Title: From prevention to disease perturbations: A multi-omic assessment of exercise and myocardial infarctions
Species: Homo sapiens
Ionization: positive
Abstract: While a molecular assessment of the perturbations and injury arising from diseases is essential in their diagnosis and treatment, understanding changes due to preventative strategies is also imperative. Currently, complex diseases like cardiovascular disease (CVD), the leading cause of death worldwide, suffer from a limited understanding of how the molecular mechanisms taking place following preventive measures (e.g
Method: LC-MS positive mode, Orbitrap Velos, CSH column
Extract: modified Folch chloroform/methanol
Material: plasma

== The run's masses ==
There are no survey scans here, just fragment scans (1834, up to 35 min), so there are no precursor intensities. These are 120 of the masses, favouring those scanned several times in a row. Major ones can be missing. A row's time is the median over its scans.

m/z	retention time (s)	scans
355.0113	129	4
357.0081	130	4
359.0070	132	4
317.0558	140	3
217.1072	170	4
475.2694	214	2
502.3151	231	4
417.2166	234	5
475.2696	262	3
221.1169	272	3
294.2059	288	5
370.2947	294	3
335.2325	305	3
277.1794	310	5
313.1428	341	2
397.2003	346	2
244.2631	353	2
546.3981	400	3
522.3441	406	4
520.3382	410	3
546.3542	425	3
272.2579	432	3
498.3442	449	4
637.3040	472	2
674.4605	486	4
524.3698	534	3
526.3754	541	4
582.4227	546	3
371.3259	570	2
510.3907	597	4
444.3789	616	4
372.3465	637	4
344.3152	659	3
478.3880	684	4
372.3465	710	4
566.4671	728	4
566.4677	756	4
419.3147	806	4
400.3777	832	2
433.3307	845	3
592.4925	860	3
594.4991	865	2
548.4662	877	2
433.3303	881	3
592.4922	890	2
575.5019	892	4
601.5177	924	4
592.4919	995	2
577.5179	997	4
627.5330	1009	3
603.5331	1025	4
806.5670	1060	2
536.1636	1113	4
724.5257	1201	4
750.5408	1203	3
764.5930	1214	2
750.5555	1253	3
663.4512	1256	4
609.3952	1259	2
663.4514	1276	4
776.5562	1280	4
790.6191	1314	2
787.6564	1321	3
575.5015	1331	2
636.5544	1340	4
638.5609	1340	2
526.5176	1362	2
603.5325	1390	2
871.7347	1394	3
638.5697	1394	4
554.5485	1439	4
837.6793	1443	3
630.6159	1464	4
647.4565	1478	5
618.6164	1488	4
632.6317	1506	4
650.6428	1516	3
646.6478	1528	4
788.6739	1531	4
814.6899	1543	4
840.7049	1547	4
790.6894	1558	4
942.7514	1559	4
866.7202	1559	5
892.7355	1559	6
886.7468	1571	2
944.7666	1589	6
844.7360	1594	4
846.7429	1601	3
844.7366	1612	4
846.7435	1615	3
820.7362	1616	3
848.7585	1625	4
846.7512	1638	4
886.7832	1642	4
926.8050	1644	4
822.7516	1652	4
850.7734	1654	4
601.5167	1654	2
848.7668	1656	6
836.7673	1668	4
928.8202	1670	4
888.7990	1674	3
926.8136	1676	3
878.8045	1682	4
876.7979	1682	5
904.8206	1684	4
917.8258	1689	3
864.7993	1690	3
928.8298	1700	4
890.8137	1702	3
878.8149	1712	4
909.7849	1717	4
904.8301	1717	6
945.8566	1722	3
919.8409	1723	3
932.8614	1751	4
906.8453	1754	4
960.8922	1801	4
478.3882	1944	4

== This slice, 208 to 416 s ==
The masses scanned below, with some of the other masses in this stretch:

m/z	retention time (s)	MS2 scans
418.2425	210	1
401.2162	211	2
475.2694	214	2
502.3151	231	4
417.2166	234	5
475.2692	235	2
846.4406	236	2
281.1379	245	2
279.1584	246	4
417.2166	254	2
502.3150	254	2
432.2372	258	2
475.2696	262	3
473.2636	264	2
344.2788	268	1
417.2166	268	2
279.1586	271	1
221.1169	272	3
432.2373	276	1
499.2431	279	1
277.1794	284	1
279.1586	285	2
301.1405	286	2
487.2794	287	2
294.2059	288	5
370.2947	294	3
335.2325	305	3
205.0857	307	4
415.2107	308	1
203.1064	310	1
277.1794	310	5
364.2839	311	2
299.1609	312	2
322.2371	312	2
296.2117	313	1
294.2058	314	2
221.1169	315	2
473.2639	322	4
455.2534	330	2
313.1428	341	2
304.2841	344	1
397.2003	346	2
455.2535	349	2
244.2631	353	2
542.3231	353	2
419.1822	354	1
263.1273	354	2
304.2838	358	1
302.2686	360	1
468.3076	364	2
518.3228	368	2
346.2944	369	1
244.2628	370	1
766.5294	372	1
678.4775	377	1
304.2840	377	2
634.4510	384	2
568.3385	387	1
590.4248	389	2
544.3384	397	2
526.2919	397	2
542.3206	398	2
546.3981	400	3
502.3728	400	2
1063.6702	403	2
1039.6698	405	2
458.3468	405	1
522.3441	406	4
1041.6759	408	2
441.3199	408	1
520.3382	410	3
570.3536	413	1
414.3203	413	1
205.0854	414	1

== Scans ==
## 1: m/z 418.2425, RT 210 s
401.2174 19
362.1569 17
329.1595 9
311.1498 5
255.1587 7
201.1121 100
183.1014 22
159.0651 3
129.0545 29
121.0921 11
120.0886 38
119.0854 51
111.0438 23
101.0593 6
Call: The ion is C20H36NO8+.
Assigned peaks: 101.0593: C5H9O2+; 111.0438: C6H7O2+; 119.0854: C9H11+; 129.0545: C6H9O3+; 183.1014: C10H15O3+; 201.1121: C10H17O4+; 255.1587: C14H23O4+; 329.1595: C16H25O7+; 401.2174: C20H33O8+

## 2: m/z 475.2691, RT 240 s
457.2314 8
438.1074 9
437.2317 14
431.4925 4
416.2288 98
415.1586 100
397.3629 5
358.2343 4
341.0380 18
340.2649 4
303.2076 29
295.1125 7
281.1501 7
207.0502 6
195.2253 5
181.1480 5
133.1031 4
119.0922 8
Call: Ion formula probably C28H35N4O3+. A better scan would help confirm this. Much of the strong signal is not assigned to this ion.

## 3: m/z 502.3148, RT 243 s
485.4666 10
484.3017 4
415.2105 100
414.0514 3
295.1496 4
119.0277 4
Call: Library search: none. Formula candidates: C29H44NO6+, score 0.86. The first would be C29H43NO6 as [M+H]+.

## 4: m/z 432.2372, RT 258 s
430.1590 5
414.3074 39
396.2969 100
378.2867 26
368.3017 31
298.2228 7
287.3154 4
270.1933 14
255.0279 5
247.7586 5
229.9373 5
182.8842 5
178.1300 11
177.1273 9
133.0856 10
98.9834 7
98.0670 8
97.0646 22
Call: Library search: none. Formula: undetermined. Fragments with one fitting formula: 133.0856 C6H13O3+, 97.0646 C6H9O+.

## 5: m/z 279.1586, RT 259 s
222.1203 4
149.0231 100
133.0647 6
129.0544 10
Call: C16H23O4+; most likely C16H22O4 as [M+H]+. No structure assigned. Likely class: Benzene and substituted derivatives.
Assigned peaks: 129.0544: C6H9O3+; 133.0647: C9H9O+; 149.0231: C8H5O3+

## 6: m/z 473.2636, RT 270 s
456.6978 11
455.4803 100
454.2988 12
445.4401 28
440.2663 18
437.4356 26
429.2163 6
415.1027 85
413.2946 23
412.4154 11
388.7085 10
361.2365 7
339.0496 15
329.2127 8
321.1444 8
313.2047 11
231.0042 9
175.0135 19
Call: Ion formula probably C26H37N2O6+. A better scan would help confirm this. Much of the strong signal is not assigned to this ion.

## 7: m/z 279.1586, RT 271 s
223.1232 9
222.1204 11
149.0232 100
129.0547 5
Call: C16H23O4+; most likely C16H22O4 as [M+H]+. No structure assigned. Likely class: Benzene and substituted derivatives.
Assigned peaks: 129.0547: C6H9O3+; 149.0232: C8H5O3+

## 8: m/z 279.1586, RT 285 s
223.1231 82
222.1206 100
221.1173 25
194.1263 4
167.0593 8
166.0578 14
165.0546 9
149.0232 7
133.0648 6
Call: C16H23O4+; most likely C16H22O4 as [M+H]+. No structure assigned.

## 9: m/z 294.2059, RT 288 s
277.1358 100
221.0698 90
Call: Ion formula probably C17H28NO3+. Much of the strong signal is not assigned to this ion.

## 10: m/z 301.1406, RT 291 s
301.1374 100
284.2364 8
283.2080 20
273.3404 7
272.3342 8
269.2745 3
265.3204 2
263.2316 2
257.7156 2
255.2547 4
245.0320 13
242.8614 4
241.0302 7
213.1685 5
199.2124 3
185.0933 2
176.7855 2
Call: The ion is C16H22NaO4+. Another ion of the same compound would help confirm this.

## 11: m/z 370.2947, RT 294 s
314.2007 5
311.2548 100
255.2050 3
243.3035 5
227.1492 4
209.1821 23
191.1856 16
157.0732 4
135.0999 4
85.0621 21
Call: The ion is C21H40NO4+. A better scan would help confirm this. Much of the strong signal is not assigned to this ion.

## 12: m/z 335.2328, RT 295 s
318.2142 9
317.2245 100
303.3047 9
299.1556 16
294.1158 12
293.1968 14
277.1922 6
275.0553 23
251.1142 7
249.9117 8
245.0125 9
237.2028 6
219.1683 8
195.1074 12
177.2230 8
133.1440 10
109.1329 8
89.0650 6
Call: Ion formula probably C19H31N2O3+. A better scan would help confirm this.

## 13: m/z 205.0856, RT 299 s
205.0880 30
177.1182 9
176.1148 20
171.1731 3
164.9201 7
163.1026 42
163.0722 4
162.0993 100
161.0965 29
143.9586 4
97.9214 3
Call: Ion formula probably C12H13O3+. A better scan would help confirm this.

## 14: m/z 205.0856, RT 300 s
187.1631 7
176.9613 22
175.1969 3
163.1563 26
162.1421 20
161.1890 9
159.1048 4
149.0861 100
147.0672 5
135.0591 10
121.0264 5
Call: Ion formula probably C12H13O3+. A better scan would help confirm this. Much of the strong signal is not assigned to this ion.

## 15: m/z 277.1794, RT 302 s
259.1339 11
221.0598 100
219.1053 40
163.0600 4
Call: The ion is C17H25O3+. A better scan would help confirm this. Much of the strong signal is not assigned to this ion.

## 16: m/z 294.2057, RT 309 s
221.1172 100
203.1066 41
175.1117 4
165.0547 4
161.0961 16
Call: The ion is C17H28NO3+. Likely class: Benzene and substituted derivatives.
Assigned peaks: 161.0961: C11H13O+; 221.1172: C13H17O3+

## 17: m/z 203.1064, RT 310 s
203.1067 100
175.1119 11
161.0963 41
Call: The ion is C13H15O2+.
Assigned peaks: 161.0963: C11H13O+; 175.1119: C12H15O+; 203.1067: C13H15O2+ (precursor)

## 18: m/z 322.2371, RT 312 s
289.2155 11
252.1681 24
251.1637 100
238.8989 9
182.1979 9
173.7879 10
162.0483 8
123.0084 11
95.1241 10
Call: The ion is C19H32NO3+. A better scan would help confirm this.
Assigned peaks: 251.1637: C15H23O3+

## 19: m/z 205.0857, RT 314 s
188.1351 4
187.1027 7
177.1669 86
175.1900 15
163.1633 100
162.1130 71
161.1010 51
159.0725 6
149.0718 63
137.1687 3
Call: Ion formula probably C12H13O3+. A better scan would help confirm this. Much of the strong signal is not assigned to this ion.

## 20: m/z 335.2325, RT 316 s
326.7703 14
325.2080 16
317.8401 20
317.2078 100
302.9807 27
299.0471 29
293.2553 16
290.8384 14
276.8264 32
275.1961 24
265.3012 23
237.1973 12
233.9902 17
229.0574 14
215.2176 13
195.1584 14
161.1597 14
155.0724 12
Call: Ion formula probably C19H31N2O3+. A better scan would help confirm this. Much of the strong signal is not assigned to this ion.

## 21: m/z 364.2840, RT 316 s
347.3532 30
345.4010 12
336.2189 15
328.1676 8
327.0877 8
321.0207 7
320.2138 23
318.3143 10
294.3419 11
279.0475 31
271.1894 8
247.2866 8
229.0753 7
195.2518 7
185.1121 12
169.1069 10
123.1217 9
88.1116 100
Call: The ion is C22H38NO3+.

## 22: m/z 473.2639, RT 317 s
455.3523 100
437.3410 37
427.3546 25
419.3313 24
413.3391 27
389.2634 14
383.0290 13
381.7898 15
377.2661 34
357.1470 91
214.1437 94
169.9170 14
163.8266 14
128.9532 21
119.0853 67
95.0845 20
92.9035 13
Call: Ion formula probably C26H37N2O6+. A better scan would help confirm this.

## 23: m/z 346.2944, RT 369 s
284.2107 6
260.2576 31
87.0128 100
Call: Ion formula probably C19H40NO4+. Much of the strong signal is not assigned to this ion.

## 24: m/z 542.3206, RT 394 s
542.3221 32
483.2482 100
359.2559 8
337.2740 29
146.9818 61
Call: C26H50NNaO7P+; most likely C26H50NO7P as [M+Na]+. No structure assigned. Likely class: Glycerophospholipids.
Assigned peaks: 146.9818: C2H5NaO4P+; 337.2740: C21H37O3+; 359.2559: C21H36NaO3+; 483.2482: C23H41NaO7P+; 542.3221: C26H50NNaO7P+ (precursor)

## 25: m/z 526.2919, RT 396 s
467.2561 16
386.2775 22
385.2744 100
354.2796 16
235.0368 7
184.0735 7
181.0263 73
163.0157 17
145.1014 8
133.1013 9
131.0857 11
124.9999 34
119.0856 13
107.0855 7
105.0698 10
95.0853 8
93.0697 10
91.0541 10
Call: The ion is C27H45NO7P+. Likely class: Glycerophospholipids.
Assigned peaks: 91.0541: C7H7+; 93.0697: C7H9+; 95.0853: C7H11+; 105.0698: C8H9+; 107.0855: C8H11+; 119.0856: C9H11+; 124.9999: C2H6O4P+; 131.0857: C10H11+; 133.1013: C10H13+; 145.1014: C11H13+; 163.0157: C5H8O4P+; 181.0263: C5H10O5P+; 184.0735: C5H15NO4P+; 235.0368: C8H12O6P+; 354.2796: C24H36NO+; 385.2744: C25H37O3+; 467.2561: C25H40O6P+

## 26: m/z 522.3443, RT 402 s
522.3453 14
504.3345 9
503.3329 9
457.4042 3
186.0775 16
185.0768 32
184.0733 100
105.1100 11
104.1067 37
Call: Tentatively the lipid LPC 18:2 (C26H50NO7P, [M+H]+). The selected precursor is its M+2 isotope peak.

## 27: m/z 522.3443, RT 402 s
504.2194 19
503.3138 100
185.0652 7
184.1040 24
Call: Ion formula probably C26H51NO7P+. The selected precursor is its M+2 isotope peak.

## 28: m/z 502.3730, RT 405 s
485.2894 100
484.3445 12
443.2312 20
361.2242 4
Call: Ion formula probably C27H52NO7+. A better scan would help confirm this. Much of the strong signal is not assigned to this ion.

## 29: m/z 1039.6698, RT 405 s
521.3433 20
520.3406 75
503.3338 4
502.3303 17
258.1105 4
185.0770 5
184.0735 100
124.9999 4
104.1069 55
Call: Ion formula probably C52H101N2O14P2+. Likely class: Glycerophospholipids.
Assigned peaks: 104.1069: C5H14NO+; 184.0735: C5H15NO4P+

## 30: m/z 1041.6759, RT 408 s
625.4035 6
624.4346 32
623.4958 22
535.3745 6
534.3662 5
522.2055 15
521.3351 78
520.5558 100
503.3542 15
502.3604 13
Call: Ion formula probably C52H101N2O14P2+. The selected precursor is its M+2 isotope peak.

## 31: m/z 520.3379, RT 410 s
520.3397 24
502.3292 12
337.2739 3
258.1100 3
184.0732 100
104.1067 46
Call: Fragments are those of a lysophosphatidylcholine. Mass fits LPC 18:2, C26H50NO7P, as [M+H]+.
Assigned peaks: 104.1067: C5H14NO+; 184.0732: C5H15NO4P+; 502.3292: C26H49NO6P+; 520.3397: C26H51NO7P+ (precursor)

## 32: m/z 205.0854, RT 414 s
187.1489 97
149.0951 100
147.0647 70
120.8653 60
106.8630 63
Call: Ion formula probably C12H13O3+.

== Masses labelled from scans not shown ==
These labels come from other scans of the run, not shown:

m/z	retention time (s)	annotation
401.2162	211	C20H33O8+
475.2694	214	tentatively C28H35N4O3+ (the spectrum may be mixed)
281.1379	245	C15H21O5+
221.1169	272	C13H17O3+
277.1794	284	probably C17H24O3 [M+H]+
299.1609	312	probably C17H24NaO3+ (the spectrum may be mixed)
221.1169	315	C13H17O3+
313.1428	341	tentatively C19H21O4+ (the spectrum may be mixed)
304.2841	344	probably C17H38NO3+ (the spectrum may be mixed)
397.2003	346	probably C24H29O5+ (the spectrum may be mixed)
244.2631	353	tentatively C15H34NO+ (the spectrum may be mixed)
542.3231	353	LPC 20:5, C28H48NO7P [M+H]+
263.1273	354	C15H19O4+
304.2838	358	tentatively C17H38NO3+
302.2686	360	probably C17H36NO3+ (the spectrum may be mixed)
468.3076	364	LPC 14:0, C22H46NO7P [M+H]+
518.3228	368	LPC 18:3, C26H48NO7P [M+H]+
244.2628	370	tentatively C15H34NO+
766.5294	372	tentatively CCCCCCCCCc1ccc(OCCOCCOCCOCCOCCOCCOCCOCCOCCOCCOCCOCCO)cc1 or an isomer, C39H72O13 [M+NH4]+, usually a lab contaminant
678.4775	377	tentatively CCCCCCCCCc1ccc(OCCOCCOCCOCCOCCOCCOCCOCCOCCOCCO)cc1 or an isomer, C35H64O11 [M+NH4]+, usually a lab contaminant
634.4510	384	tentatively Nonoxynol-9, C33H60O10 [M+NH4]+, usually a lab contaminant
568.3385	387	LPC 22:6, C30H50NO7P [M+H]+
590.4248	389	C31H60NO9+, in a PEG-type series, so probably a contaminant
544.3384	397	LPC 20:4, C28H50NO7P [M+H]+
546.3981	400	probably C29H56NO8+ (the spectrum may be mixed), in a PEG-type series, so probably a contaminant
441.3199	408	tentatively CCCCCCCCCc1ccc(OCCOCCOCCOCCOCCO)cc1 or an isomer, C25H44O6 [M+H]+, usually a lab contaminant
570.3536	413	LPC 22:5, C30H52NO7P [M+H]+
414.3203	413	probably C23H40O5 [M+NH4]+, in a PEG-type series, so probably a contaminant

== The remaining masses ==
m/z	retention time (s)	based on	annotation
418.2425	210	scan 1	C20H36NO8+
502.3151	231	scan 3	unlabelled
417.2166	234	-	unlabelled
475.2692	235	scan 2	tentatively C28H35N4O3+ (the spectrum may be mixed)
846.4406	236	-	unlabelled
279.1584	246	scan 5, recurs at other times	probably C16H22O4 [M+H]+ (perhaps background, or a peak's tail)
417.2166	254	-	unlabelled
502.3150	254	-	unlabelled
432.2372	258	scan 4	unlabelled
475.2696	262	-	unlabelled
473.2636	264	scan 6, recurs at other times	tentatively C26H37N2O6+ (the spectrum may be mixed) (perhaps background, or a peak's tail)
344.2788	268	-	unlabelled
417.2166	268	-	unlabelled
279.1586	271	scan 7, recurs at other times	probably C16H22O4 [M+H]+ (perhaps background, or a peak's tail)
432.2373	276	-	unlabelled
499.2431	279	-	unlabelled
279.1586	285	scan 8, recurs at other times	probably C16H22O4 [M+H]+ (perhaps background, or a peak's tail)
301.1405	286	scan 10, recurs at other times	probably C16H22NaO4+ (perhaps background, or a peak's tail)
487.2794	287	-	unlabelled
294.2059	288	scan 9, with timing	probably [M+NH4]+ of the molecule that gives 277.1794 (C17H24O3)
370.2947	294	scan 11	probably C21H40NO4+ (the spectrum may be mixed)
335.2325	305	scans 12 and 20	tentatively C19H31N2O3+
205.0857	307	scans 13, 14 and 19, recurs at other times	tentatively C12H13O3+ (perhaps background, or a peak's tail)
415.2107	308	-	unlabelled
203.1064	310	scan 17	C13H15O2+
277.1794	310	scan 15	probably C17H25O3+ (the spectrum may be mixed)
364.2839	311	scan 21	probably C22H38NO3+
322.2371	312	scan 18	probably C19H32NO3+
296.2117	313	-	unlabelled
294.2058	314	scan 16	C17H28NO3+
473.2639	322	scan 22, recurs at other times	tentatively C26H37N2O6+ (perhaps background, or a peak's tail)
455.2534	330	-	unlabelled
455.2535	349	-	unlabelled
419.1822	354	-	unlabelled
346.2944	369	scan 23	tentatively C19H40NO4+ (the spectrum may be mixed)
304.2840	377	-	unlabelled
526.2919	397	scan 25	C27H45NO7P+
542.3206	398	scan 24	probably C26H50NO7P [M+Na]+
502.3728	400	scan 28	tentatively C27H52NO7+ (the spectrum may be mixed), in a PEG-type series, so probably a contaminant
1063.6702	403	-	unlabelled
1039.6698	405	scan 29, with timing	probably [2M+H]+ of the molecule that gives 520.3382 (LPC 18:2)
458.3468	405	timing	probably [M+NH4]+ of the molecule that gives 441.3199 (tentatively CCCCCCCCCc1ccc(OCCOCCOCCOCCOCCO)cc1 or an isomer), usually a lab contaminant
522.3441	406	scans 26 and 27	perhaps an isotope peak of C26H51NO7P+
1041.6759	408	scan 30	perhaps an isotope peak of C52H101N2O14P2+
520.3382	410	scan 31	LPC 18:2, C26H50NO7P [M+H]+
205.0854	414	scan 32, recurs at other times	tentatively C12H13O3+ (perhaps background, or a peak's tail)

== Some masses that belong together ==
- At 284 s, 2 masses probably come from one molecule, C17H24O3: 277.1794 [M+H]+ and 294.2059 [M+NH4]+.
- At 408 s, 2 masses probably come from one molecule, tentatively CCCCCCCCCc1ccc(OCCOCCOCCOCCOCCO)cc1 or an isomer (C25H44O6), usually a lab contaminant: 441.3199 [M+H]+ and 458.3468 [M+NH4]+.
- At 410 s, 2 masses probably come from one molecule, LPC 18:2 (C26H50NO7P): 520.3382 [M+H]+ and 1039.6698 [2M+H]+.